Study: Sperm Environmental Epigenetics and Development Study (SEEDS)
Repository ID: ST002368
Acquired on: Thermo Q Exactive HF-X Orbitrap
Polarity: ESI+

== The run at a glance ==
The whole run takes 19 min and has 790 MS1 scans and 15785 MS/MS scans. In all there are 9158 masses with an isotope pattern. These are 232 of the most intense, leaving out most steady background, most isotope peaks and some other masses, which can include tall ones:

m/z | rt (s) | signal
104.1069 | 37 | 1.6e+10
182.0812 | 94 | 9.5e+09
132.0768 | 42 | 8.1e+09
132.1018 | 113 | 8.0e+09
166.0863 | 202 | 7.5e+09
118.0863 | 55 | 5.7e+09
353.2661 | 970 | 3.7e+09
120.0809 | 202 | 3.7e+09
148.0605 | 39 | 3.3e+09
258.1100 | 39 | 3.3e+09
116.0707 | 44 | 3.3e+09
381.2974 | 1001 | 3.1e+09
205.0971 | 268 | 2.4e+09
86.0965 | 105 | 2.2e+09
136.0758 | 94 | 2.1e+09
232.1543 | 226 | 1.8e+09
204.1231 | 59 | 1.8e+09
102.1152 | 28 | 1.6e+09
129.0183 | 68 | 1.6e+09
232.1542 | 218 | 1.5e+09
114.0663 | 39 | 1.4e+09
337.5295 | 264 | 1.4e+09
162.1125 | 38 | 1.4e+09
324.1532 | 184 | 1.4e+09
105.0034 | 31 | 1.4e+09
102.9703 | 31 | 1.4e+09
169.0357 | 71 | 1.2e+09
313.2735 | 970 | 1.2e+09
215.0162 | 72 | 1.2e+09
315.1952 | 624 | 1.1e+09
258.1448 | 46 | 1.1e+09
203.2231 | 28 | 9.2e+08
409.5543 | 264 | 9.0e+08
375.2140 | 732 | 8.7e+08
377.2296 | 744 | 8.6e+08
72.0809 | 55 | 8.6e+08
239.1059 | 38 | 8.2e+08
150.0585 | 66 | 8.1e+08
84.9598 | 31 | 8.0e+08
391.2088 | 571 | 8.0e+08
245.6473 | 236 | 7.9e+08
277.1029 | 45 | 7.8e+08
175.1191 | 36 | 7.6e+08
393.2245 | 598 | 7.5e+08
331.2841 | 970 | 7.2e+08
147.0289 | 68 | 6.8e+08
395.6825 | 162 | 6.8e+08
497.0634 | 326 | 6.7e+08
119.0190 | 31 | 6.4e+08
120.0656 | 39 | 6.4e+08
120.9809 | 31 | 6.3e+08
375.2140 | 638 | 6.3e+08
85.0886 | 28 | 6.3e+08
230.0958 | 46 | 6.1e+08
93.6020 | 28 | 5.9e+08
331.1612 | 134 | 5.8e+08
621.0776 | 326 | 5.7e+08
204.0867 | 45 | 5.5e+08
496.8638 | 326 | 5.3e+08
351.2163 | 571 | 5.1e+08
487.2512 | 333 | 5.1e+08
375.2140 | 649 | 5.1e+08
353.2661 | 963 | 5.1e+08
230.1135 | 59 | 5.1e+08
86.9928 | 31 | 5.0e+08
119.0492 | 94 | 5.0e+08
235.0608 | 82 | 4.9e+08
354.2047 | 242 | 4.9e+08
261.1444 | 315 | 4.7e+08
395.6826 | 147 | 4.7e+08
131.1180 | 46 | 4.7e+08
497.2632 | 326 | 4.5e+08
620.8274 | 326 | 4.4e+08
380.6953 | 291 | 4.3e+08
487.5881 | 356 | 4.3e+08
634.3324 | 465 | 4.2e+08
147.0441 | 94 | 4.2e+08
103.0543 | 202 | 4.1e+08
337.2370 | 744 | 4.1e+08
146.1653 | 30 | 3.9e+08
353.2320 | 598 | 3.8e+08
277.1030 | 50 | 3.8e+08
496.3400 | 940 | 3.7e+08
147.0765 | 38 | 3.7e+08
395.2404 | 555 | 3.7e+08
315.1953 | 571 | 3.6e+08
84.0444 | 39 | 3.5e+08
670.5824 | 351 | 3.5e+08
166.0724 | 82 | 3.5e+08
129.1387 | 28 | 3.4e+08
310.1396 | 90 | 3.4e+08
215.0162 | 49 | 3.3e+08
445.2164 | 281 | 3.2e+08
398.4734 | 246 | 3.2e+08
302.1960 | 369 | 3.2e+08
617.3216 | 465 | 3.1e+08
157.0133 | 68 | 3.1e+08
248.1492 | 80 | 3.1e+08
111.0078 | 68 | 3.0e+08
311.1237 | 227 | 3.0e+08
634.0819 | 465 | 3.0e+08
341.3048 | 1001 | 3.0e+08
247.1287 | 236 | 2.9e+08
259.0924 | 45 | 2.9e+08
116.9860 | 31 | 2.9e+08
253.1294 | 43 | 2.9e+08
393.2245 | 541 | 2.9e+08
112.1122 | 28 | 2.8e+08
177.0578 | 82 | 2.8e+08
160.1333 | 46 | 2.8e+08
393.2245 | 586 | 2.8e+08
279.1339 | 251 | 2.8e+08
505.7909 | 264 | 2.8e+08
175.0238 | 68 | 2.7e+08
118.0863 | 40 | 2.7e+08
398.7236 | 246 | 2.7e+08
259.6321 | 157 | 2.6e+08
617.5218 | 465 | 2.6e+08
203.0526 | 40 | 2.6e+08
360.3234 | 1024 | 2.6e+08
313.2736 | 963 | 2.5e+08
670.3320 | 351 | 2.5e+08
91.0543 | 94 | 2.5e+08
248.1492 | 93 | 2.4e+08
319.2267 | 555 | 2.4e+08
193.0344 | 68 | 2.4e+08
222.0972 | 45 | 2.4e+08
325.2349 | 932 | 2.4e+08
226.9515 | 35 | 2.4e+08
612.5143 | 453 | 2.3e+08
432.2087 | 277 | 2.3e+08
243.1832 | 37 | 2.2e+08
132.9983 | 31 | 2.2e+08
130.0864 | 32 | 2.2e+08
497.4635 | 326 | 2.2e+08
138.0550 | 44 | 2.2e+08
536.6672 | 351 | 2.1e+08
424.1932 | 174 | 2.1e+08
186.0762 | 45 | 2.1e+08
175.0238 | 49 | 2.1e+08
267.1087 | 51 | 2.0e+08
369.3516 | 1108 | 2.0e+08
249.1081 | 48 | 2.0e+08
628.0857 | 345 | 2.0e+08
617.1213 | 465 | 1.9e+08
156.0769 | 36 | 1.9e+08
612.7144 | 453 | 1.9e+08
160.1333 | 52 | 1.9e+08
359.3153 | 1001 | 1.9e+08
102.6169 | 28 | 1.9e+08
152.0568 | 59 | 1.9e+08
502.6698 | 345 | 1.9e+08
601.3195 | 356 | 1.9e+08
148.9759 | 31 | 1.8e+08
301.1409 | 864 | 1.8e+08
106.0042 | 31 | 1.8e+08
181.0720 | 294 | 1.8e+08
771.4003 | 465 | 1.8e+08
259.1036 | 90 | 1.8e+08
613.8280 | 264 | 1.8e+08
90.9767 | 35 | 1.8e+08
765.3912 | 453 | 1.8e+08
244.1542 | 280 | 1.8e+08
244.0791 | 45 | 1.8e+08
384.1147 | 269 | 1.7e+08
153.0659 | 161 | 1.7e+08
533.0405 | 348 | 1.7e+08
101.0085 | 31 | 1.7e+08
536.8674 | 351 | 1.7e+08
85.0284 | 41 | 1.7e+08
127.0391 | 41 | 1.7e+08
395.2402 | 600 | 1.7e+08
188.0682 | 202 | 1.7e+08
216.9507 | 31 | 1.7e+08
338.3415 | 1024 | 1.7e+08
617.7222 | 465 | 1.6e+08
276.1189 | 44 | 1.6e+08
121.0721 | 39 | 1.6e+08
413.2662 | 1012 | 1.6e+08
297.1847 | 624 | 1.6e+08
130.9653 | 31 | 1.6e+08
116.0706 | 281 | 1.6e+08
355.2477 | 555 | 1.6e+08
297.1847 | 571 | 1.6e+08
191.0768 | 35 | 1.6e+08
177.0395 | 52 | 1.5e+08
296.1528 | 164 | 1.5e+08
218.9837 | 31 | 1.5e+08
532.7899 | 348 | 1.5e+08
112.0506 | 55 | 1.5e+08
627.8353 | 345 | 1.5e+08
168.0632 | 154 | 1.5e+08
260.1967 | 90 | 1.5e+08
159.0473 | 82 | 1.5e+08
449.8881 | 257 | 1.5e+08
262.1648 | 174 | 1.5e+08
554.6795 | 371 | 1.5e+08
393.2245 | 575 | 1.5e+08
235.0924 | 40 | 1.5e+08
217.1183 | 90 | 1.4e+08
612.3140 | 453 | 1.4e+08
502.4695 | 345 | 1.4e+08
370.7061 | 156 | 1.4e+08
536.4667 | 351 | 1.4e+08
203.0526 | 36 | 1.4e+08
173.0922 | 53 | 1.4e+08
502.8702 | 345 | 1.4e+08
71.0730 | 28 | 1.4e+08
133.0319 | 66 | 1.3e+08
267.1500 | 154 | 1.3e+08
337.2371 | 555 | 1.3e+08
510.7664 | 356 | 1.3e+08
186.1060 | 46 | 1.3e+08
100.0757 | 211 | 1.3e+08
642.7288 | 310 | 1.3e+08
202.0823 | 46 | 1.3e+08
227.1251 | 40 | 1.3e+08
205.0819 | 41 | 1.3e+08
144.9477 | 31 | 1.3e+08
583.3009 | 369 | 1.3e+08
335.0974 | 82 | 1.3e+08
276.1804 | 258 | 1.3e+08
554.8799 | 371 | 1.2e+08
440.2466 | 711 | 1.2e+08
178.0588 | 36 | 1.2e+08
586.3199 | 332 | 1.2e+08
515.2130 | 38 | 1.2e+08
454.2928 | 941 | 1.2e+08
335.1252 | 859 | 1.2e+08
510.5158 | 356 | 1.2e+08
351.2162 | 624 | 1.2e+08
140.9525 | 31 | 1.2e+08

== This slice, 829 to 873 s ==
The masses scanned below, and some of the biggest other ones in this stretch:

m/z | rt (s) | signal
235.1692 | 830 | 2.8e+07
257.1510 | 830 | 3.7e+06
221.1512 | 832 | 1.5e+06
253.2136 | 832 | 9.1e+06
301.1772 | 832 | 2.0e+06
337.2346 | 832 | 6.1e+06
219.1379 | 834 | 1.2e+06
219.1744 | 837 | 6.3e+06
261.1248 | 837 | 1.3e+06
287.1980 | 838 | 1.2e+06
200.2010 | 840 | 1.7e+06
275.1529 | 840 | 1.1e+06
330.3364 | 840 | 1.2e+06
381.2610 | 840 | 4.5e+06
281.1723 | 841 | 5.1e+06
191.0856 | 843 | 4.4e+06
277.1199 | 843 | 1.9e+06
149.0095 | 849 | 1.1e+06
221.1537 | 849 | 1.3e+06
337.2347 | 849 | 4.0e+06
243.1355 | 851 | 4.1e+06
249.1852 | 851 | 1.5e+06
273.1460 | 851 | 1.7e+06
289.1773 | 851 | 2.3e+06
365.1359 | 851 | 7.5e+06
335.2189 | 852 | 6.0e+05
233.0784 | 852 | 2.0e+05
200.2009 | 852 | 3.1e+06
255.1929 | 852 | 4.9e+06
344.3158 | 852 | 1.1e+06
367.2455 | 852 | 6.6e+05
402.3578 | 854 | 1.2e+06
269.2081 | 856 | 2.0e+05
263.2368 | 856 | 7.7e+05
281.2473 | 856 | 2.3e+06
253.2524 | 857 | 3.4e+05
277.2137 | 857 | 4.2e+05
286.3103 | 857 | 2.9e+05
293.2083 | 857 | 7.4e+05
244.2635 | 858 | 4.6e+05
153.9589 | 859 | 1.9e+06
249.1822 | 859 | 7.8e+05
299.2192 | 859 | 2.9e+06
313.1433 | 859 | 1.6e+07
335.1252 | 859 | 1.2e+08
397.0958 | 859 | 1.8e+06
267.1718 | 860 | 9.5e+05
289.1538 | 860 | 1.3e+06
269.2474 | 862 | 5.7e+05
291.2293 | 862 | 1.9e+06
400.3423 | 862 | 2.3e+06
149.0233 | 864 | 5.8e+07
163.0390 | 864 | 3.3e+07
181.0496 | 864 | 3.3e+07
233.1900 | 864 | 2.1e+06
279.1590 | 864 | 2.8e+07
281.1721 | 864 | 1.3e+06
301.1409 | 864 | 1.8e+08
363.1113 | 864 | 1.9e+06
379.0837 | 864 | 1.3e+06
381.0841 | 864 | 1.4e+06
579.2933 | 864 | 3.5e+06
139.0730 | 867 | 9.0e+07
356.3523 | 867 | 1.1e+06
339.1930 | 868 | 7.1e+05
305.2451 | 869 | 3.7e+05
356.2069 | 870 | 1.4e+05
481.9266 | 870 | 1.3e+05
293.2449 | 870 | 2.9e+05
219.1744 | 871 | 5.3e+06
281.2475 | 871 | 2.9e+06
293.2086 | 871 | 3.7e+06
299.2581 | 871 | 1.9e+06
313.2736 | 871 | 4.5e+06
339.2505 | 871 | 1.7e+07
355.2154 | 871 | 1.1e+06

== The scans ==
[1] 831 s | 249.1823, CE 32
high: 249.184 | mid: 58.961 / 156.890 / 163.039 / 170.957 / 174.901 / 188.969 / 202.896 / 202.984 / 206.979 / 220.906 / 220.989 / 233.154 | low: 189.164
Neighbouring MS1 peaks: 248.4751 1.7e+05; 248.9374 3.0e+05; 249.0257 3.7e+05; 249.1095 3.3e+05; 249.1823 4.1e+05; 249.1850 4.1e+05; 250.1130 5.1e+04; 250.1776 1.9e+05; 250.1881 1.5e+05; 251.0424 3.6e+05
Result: Reads as inorganic or metal-containing ion. Confidence 0.80. The spectrum may be mixed.

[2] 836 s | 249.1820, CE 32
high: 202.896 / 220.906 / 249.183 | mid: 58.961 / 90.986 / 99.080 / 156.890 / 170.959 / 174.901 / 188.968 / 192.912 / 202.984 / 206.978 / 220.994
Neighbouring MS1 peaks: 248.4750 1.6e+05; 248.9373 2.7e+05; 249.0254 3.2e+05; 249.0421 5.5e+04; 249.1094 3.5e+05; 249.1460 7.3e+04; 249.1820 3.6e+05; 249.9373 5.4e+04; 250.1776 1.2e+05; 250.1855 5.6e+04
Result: Reads as inorganic or metal-containing ion. Confidence 0.80. The spectrum may be mixed.

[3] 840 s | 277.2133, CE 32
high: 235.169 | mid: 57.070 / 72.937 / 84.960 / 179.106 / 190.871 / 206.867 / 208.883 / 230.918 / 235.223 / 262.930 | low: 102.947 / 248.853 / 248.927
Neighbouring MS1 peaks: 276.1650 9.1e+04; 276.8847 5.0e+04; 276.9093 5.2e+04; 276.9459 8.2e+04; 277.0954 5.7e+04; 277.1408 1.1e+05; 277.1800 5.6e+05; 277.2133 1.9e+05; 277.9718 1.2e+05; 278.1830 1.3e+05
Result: Best ion formula, uncertain: C18H29O2+. Confidence 0.72. The spectrum may be mixed.
Peak formulas, by exact mass:
  57.070 = C4H9+
  179.106 = C11H15O2+ (C7H14 lost)
  235.169 = C15H23O2+ (C3H6 lost)

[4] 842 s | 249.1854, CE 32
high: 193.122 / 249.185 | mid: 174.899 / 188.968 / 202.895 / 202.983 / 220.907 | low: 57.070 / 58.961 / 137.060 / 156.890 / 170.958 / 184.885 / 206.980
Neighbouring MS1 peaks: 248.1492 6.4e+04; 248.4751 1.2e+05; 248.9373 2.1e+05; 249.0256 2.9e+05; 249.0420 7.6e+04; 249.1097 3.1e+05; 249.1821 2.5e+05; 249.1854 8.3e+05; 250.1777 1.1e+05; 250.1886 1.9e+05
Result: Likely 3',5'-Bis(tert-butyl)-4'-hydroxyacetophenone, CC(=O)c1cc(C(C)(C)C)c(O)c(C(C)(C)C)c1 (C16H24O2, [M+H]+). The spectrum may be mixed.

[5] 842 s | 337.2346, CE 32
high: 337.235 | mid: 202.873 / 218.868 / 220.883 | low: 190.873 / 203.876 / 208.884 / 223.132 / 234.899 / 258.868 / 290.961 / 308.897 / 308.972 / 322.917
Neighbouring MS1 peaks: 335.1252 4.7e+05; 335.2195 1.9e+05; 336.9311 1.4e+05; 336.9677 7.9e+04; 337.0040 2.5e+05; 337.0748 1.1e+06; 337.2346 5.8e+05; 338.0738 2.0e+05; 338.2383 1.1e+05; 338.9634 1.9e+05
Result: Best ion formula, uncertain: C18H34NaO4+. Another ion of the same compound would help confirm this. The spectrum may be mixed.

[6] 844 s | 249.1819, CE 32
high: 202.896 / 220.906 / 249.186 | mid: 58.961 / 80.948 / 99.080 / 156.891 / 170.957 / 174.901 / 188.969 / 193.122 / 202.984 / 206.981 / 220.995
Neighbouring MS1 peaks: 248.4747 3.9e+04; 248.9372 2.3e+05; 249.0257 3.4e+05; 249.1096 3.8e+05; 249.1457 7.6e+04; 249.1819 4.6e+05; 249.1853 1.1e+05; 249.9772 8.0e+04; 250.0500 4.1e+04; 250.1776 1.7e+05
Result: Reads as inorganic or metal-containing ion. Confidence 0.80. The spectrum may be mixed.

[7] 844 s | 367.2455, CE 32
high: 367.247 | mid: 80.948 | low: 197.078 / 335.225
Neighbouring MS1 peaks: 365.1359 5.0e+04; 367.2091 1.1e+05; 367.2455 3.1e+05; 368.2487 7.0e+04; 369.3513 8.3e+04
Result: Best ion formula, uncertain: C19H36NaO5+. Another ion of the same compound would help confirm this.

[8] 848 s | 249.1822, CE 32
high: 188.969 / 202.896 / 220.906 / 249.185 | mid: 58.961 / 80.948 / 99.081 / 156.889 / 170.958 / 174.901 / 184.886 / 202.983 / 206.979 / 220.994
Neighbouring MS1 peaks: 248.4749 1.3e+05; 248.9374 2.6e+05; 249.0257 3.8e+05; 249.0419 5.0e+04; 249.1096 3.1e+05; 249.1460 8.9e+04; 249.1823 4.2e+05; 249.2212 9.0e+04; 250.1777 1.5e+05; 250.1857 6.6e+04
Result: Reads as inorganic or metal-containing ion. Confidence 0.80. The spectrum may be mixed.

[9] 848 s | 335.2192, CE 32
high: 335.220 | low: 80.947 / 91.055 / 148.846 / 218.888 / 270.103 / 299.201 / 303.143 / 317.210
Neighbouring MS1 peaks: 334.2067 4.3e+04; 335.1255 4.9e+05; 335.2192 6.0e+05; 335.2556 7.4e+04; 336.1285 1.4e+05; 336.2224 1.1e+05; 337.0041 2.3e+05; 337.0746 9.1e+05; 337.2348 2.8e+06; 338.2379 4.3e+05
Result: Best ion formula, uncertain: C18H32NaO4+. A better scan would help confirm this.

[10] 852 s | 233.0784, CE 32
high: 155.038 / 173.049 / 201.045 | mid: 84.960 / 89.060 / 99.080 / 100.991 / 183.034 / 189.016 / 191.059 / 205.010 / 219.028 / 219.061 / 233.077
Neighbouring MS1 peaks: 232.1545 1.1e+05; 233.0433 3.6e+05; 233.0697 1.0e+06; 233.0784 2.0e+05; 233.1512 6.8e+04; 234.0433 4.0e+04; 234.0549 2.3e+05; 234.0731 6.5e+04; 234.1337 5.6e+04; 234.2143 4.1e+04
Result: Fragments with one fitting formula: 99.080 C6H11O+, 89.060 C4H9O2+. No confident formula. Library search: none. The spectrum may be mixed.

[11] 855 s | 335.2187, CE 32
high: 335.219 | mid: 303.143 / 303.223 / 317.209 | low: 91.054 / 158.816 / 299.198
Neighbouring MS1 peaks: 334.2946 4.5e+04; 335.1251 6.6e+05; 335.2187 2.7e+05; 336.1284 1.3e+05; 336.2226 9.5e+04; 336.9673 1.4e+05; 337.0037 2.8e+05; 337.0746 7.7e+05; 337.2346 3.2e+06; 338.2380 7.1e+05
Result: Best ion formula, uncertain: C18H32NaO4+. A better scan would help confirm this. Confidence 0.78. The spectrum may be mixed.
Peak formulas, by exact mass:
  91.054 = C7H7+
  317.209 = C18H30NaO3+ (H2O lost)
  335.219 = C18H32NaO4+ precursor

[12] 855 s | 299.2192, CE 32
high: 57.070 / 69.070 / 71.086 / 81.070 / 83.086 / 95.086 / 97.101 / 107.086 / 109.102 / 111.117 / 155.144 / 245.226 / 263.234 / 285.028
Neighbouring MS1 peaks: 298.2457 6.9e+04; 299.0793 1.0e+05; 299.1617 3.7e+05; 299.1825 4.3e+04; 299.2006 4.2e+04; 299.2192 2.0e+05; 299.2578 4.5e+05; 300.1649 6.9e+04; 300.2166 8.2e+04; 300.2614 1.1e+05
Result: Fragments with one fitting formula: 97.101 C7H13+, 95.086 C7H11+, 83.086 C6H11+, 81.070 C6H9+, 71.086 C5H11+, 69.070 C5H9+, 57.070 C4H9+. No confident formula. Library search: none. The spectrum may be mixed.

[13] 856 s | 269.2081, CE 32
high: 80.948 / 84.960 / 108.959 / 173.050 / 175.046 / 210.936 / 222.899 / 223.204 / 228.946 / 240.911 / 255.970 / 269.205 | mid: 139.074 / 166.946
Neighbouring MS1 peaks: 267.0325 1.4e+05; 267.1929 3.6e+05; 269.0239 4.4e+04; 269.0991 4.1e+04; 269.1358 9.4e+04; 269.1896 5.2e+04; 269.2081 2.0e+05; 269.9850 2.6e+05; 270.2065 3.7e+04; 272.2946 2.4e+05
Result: No confident formula. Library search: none. The spectrum may be mixed.

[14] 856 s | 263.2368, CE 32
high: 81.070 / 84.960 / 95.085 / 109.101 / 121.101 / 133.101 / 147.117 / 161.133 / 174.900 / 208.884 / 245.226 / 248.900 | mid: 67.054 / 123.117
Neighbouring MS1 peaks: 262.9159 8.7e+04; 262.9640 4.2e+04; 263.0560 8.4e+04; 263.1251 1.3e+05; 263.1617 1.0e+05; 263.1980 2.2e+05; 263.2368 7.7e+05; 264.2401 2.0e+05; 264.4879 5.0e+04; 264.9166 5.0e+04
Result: Tentatively the lipid FA 18:2 (C18H32O2, [M+H-H2O]+). Confidence 0.65.
Peak formulas, by exact mass:
  67.054 = C5H7+
  81.070 = C6H9+
  95.085 = C7H11+
  109.101 = C8H13+
  121.101 = C9H13+
  123.117 = C9H15+
  133.101 = C10H13+
  147.117 = C11H15+
  161.133 = C12H17+
  245.226 = C18H29+ (H2O lost)

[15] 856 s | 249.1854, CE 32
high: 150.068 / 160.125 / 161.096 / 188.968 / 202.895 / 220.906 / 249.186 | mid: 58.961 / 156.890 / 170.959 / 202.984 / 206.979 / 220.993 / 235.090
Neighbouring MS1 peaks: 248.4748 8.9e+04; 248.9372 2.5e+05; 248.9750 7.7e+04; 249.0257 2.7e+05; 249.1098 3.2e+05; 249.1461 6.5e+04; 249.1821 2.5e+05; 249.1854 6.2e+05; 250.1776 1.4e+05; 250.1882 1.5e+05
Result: Best ion formula, uncertain: C16H25O2+. A better scan would help confirm this. The spectrum may be mixed.

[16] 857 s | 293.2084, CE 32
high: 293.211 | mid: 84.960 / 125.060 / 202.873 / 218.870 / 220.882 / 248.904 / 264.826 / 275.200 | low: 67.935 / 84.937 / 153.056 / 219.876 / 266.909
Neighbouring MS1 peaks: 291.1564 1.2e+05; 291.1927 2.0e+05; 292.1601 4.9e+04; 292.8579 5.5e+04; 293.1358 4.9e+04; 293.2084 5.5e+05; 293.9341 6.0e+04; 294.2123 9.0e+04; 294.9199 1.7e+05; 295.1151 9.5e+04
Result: Reads as inorganic or metal-containing ion. Confidence 0.80.

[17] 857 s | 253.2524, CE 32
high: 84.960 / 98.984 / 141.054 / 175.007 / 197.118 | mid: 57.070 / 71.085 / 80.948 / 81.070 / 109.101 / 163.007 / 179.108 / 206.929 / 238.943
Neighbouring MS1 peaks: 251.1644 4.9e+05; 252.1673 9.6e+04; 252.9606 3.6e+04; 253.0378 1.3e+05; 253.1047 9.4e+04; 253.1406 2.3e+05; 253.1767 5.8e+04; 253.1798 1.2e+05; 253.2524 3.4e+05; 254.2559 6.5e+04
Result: Best ion formula, uncertain: C17H33O+. This spectrum alone may not be enough to confirm it. Much of the strong signal is not assigned to this ion. The spectrum may be mixed.

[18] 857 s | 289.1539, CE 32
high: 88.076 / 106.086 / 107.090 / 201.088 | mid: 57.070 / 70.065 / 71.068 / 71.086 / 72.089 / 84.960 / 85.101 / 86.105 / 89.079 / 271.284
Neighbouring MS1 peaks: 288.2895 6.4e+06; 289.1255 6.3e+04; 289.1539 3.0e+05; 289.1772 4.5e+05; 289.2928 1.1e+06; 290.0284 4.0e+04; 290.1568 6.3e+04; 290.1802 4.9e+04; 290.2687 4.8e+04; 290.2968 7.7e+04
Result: Fragments with one fitting formula: 106.086 C4H12NO2+, 88.076 C4H10NO+, 85.101 C6H13+, 71.086 C5H11+, 70.065 C4H8N+, 57.070 C4H9+. No confident formula. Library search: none. The spectrum may be mixed.

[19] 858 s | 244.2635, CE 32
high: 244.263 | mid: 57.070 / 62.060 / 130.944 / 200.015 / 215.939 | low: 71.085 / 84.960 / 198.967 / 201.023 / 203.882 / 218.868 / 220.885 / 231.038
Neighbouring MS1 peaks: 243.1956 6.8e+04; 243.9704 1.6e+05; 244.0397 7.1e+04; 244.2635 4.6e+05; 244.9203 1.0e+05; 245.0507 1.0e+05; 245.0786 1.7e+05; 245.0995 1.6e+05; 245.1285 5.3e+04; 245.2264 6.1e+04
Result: Likely formula C15H33NO ([M+H]+, ion C15H34NO+). The spectrum may be mixed.

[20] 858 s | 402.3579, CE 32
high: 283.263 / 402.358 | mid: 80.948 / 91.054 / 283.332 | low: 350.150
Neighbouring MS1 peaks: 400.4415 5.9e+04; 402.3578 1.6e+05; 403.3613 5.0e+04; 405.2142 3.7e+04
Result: Composition C23H48NO4+; not identified further. A better scan would help confirm this. Confidence 0.95.
Peak formulas, by exact mass:
  91.054 = C7H7+
  283.263 = C18H35O2+
  402.358 = C23H48NO4+ precursor
Candidates, with the chance of each:
  2-hexadecanoyloxyethyl-bis(2-hydroxyethyl)-methylazanium, CCCCCCCCCCCCCCCC(=O)OCC[N+](C)(CCO)CCO as [M]+ (36%)
  2-(2-prop-2-enoxyethoxy)ethyl hexadecanoate, C=CCOCCOCCOC(=O)CCCCCCCCCCCCCCC as [M+NH4]+ (4%)
  2-[2-[2-(methylamino)ethoxy]ethoxy]ethyl hexadecanoate, CCCCCCCCCCCCCCCC(=O)OCCOCCOCCNC as [M+H]+ (4%)
  none of these (56%)

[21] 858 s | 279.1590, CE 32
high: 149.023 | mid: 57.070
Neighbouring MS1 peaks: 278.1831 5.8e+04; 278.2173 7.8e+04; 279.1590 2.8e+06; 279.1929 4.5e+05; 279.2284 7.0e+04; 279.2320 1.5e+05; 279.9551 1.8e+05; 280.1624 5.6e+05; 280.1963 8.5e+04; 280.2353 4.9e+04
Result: [M+H]+ of C16H22O4; a weak lead is Dibutyl phthalate, CCCCOC(=O)c1ccccc1C(=O)OCCCC or something close to it. Confidence 0.55.
Peak formulas, by exact mass:
  57.070 = C4H9+
  149.023 = C8H5O3+

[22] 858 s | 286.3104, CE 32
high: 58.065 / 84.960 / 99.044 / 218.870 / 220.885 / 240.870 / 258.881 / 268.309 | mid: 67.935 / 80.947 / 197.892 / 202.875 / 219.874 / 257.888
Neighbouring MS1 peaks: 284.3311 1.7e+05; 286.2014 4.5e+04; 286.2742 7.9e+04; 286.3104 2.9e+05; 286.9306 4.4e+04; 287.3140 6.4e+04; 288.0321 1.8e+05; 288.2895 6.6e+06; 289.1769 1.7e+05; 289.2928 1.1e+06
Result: Fragments with one fitting formula: 58.065 C3H8N+. No confident formula. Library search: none.

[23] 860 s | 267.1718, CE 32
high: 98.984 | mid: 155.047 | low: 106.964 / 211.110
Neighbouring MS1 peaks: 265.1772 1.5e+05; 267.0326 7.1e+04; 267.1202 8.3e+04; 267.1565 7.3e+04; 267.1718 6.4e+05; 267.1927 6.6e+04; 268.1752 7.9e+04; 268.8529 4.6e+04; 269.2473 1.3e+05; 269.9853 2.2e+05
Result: [M+H]+ of C12H27O4P: Tributyl phosphate, CCCCOP(=O)(OCCCC)OCCCC. Confidence 0.91. Class: Organic phosphoric acids and derivatives.
Peak formulas, by exact mass:
  98.984 = H4O4P+
  155.047 = C4H12O4P+
  211.110 = C8H20O4P+ (C4H8 lost)
Candidates for C12H27O4P [M+H]+, with the chance of each:
  Tributyl phosphate, CCCCOP(=O)(OCCCC)OCCCC (91%)
  none of these (9%)

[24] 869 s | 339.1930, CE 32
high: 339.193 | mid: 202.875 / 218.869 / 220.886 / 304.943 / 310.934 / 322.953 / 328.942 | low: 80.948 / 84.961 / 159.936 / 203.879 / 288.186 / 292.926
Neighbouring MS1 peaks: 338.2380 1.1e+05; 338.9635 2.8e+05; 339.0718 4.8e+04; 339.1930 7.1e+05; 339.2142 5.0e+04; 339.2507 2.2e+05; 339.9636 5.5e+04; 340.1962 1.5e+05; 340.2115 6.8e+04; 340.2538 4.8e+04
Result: Composition C20H28NaO3+; not identified further. Another ion of the same compound would help confirm this.

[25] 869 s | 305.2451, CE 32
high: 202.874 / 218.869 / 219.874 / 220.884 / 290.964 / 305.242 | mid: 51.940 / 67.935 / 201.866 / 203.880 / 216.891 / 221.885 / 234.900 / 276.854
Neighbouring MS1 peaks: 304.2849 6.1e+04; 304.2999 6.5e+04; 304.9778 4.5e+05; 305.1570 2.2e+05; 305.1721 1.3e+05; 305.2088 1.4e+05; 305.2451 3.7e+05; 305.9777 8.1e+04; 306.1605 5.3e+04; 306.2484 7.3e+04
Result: Composition C18H34NaO2+; not identified further. Another ion of the same compound would help confirm this. Much of the strong signal is not assigned to this ion. The spectrum may be mixed.

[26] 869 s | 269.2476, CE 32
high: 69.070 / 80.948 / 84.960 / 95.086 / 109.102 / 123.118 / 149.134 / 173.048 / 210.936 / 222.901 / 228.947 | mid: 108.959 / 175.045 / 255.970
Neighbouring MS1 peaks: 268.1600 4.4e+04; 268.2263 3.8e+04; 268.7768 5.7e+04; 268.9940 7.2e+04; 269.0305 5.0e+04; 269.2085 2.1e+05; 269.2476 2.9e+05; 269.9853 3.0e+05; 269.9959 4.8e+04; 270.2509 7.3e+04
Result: Composition C17H33O2+; not identified further. A better scan would help confirm this. The spectrum may be mixed.

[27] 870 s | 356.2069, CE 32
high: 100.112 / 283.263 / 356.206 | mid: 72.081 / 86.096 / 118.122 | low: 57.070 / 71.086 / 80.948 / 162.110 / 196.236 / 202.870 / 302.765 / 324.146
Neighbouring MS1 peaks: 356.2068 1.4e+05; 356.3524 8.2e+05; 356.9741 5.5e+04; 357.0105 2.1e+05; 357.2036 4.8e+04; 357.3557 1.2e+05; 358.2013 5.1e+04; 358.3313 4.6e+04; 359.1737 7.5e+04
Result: Fragments with one fitting formula: 118.122 C6H16NO+, 100.112 C6H14N+, 86.096 C5H12N+, 72.081 C4H10N+. No confident formula. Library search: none. The spectrum may be mixed.

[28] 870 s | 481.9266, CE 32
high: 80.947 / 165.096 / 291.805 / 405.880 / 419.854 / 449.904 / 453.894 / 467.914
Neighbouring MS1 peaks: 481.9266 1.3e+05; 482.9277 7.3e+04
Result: Reads as inorganic or metal-containing ion. Confidence 0.80.

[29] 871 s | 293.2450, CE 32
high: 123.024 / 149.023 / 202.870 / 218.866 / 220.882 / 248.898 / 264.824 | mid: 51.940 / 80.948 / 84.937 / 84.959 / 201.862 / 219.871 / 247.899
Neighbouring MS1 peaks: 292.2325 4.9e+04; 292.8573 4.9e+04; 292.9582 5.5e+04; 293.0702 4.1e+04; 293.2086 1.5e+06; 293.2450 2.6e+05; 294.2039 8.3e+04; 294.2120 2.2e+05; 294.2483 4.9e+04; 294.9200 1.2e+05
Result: Reads as inorganic or metal-containing ion. A better scan would help confirm this. Confidence 0.78. The spectrum may be mixed.

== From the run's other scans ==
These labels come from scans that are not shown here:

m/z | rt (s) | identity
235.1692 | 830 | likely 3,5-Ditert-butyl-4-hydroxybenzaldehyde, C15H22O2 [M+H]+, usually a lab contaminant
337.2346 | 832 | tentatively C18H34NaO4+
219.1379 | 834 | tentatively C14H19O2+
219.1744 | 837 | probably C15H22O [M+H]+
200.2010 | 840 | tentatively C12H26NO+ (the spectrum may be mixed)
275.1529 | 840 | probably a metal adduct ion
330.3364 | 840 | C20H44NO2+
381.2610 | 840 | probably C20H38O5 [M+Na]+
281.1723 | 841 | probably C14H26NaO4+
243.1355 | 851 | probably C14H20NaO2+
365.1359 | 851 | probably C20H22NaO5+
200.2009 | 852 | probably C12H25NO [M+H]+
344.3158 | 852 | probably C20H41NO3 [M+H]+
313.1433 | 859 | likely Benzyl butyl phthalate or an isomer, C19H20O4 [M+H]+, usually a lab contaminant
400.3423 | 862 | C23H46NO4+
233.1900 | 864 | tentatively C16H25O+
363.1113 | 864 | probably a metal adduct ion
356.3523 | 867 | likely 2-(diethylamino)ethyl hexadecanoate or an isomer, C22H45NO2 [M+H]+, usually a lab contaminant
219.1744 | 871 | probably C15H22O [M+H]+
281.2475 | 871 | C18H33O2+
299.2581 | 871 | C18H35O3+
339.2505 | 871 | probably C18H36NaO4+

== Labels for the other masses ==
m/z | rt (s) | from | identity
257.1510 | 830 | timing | probably [M+Na]+ of the molecule that gives 235.1692 (likely 3,5-Ditert-butyl-4-hydroxybenzaldehyde), usually a lab contaminant
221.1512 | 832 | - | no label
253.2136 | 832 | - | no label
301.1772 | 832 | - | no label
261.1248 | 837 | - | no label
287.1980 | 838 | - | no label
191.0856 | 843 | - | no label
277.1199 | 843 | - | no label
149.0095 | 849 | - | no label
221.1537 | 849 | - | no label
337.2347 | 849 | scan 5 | tentatively C18H34NaO4+ (the spectrum may be mixed)
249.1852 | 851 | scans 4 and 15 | likely 3',5'-Bis(tert-butyl)-4'-hydroxyacetophenone, C16H24O2 [M+H]+ (the spectrum may be mixed), usually a lab contaminant
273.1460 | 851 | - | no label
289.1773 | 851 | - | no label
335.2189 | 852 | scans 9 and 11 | tentatively C18H32NaO4+
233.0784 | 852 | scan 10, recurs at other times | no label (perhaps background, or a peak's tail)
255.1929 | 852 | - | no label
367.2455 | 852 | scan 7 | tentatively C19H36NaO5+
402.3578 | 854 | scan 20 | probably C23H48NO4+
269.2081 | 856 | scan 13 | no label
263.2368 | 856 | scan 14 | tentatively FA 18:2, C18H32O2 [M+H-H2O]+
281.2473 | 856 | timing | probably [M+H]+ of the molecule that gives 263.2368 (tentatively FA 18:2)
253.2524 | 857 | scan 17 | tentatively C17H33O+ (the spectrum may be mixed)
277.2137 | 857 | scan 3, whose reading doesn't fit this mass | no label
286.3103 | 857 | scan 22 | no label
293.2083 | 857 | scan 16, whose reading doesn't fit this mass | no label
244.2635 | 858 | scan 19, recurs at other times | probably C15H33NO [M+H]+ (the spectrum may be mixed) (perhaps background, or a peak's tail)
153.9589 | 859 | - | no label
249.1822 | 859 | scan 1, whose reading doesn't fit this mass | no label
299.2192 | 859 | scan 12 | no label
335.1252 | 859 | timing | probably [M+Na]+ of the molecule that gives 313.1433 (likely Benzyl butyl phthalate or an isomer), usually a lab contaminant
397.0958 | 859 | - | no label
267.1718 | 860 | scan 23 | Tributyl phosphate, C12H27O4P [M+H]+, usually a lab contaminant
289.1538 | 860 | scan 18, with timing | probably [M+Na]+ of the molecule that gives 267.1718 (Tributyl phosphate), usually a lab contaminant
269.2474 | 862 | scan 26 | probably C17H33O2+ (the spectrum may be mixed)
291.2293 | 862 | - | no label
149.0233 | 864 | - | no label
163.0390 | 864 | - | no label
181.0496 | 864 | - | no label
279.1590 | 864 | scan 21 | tentatively Dibutyl phthalate or an isomer, C16H22O4 [M+H]+, usually a lab contaminant
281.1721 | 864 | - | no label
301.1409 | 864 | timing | probably [M+Na]+ of the molecule that gives 279.1590 (tentatively Dibutyl phthalate or an isomer), usually a lab contaminant
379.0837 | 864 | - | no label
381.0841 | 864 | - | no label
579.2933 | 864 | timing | probably [2M+Na]+ of the molecule that gives 279.1590 (tentatively Dibutyl phthalate or an isomer), usually a lab contaminant
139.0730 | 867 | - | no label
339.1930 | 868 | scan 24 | probably C20H28NaO3+
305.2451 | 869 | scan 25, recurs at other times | probably C18H34NaO2+ (the spectrum may be mixed) (perhaps background, or a peak's tail)
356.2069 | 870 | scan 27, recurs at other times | no label (perhaps background, or a peak's tail)
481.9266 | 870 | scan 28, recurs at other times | probably an inorganic or metal-containing ion (perhaps background, or a peak's tail)
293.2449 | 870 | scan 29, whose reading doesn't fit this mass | no label
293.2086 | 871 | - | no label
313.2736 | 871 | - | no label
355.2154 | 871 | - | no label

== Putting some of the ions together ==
- At 830 s, 2 masses probably come from one molecule, likely 3,5-Ditert-butyl-4-hydroxybenzaldehyde (C15H22O2), usually a lab contaminant: 235.1692 [M+H]+ and 257.1510 [M+Na]+.
- At 856 s, 2 masses probably come from one molecule, tentatively FA 18:2 (C18H32O2): 263.2368 [M+H-H2O]+ and 281.2473 [M+H]+.
- At 859 s, 2 masses probably come from one molecule, likely Benzyl butyl phthalate or an isomer (C19H20O4), usually a lab contaminant: 313.1433 [M+H]+ and 335.1252 [M+Na]+.
- At 860 s, 2 masses probably come from one molecule, Tributyl phosphate (C12H27O4P), usually a lab contaminant: 267.1718 [M+H]+ and 289.1538 [M+Na]+.
- At 864 s, 3 masses probably come from one molecule, tentatively Dibutyl phthalate or an isomer (C16H22O4), usually a lab contaminant: 279.1590 [M+H]+, 301.1409 [M+Na]+ and 579.2933 [2M+Na]+.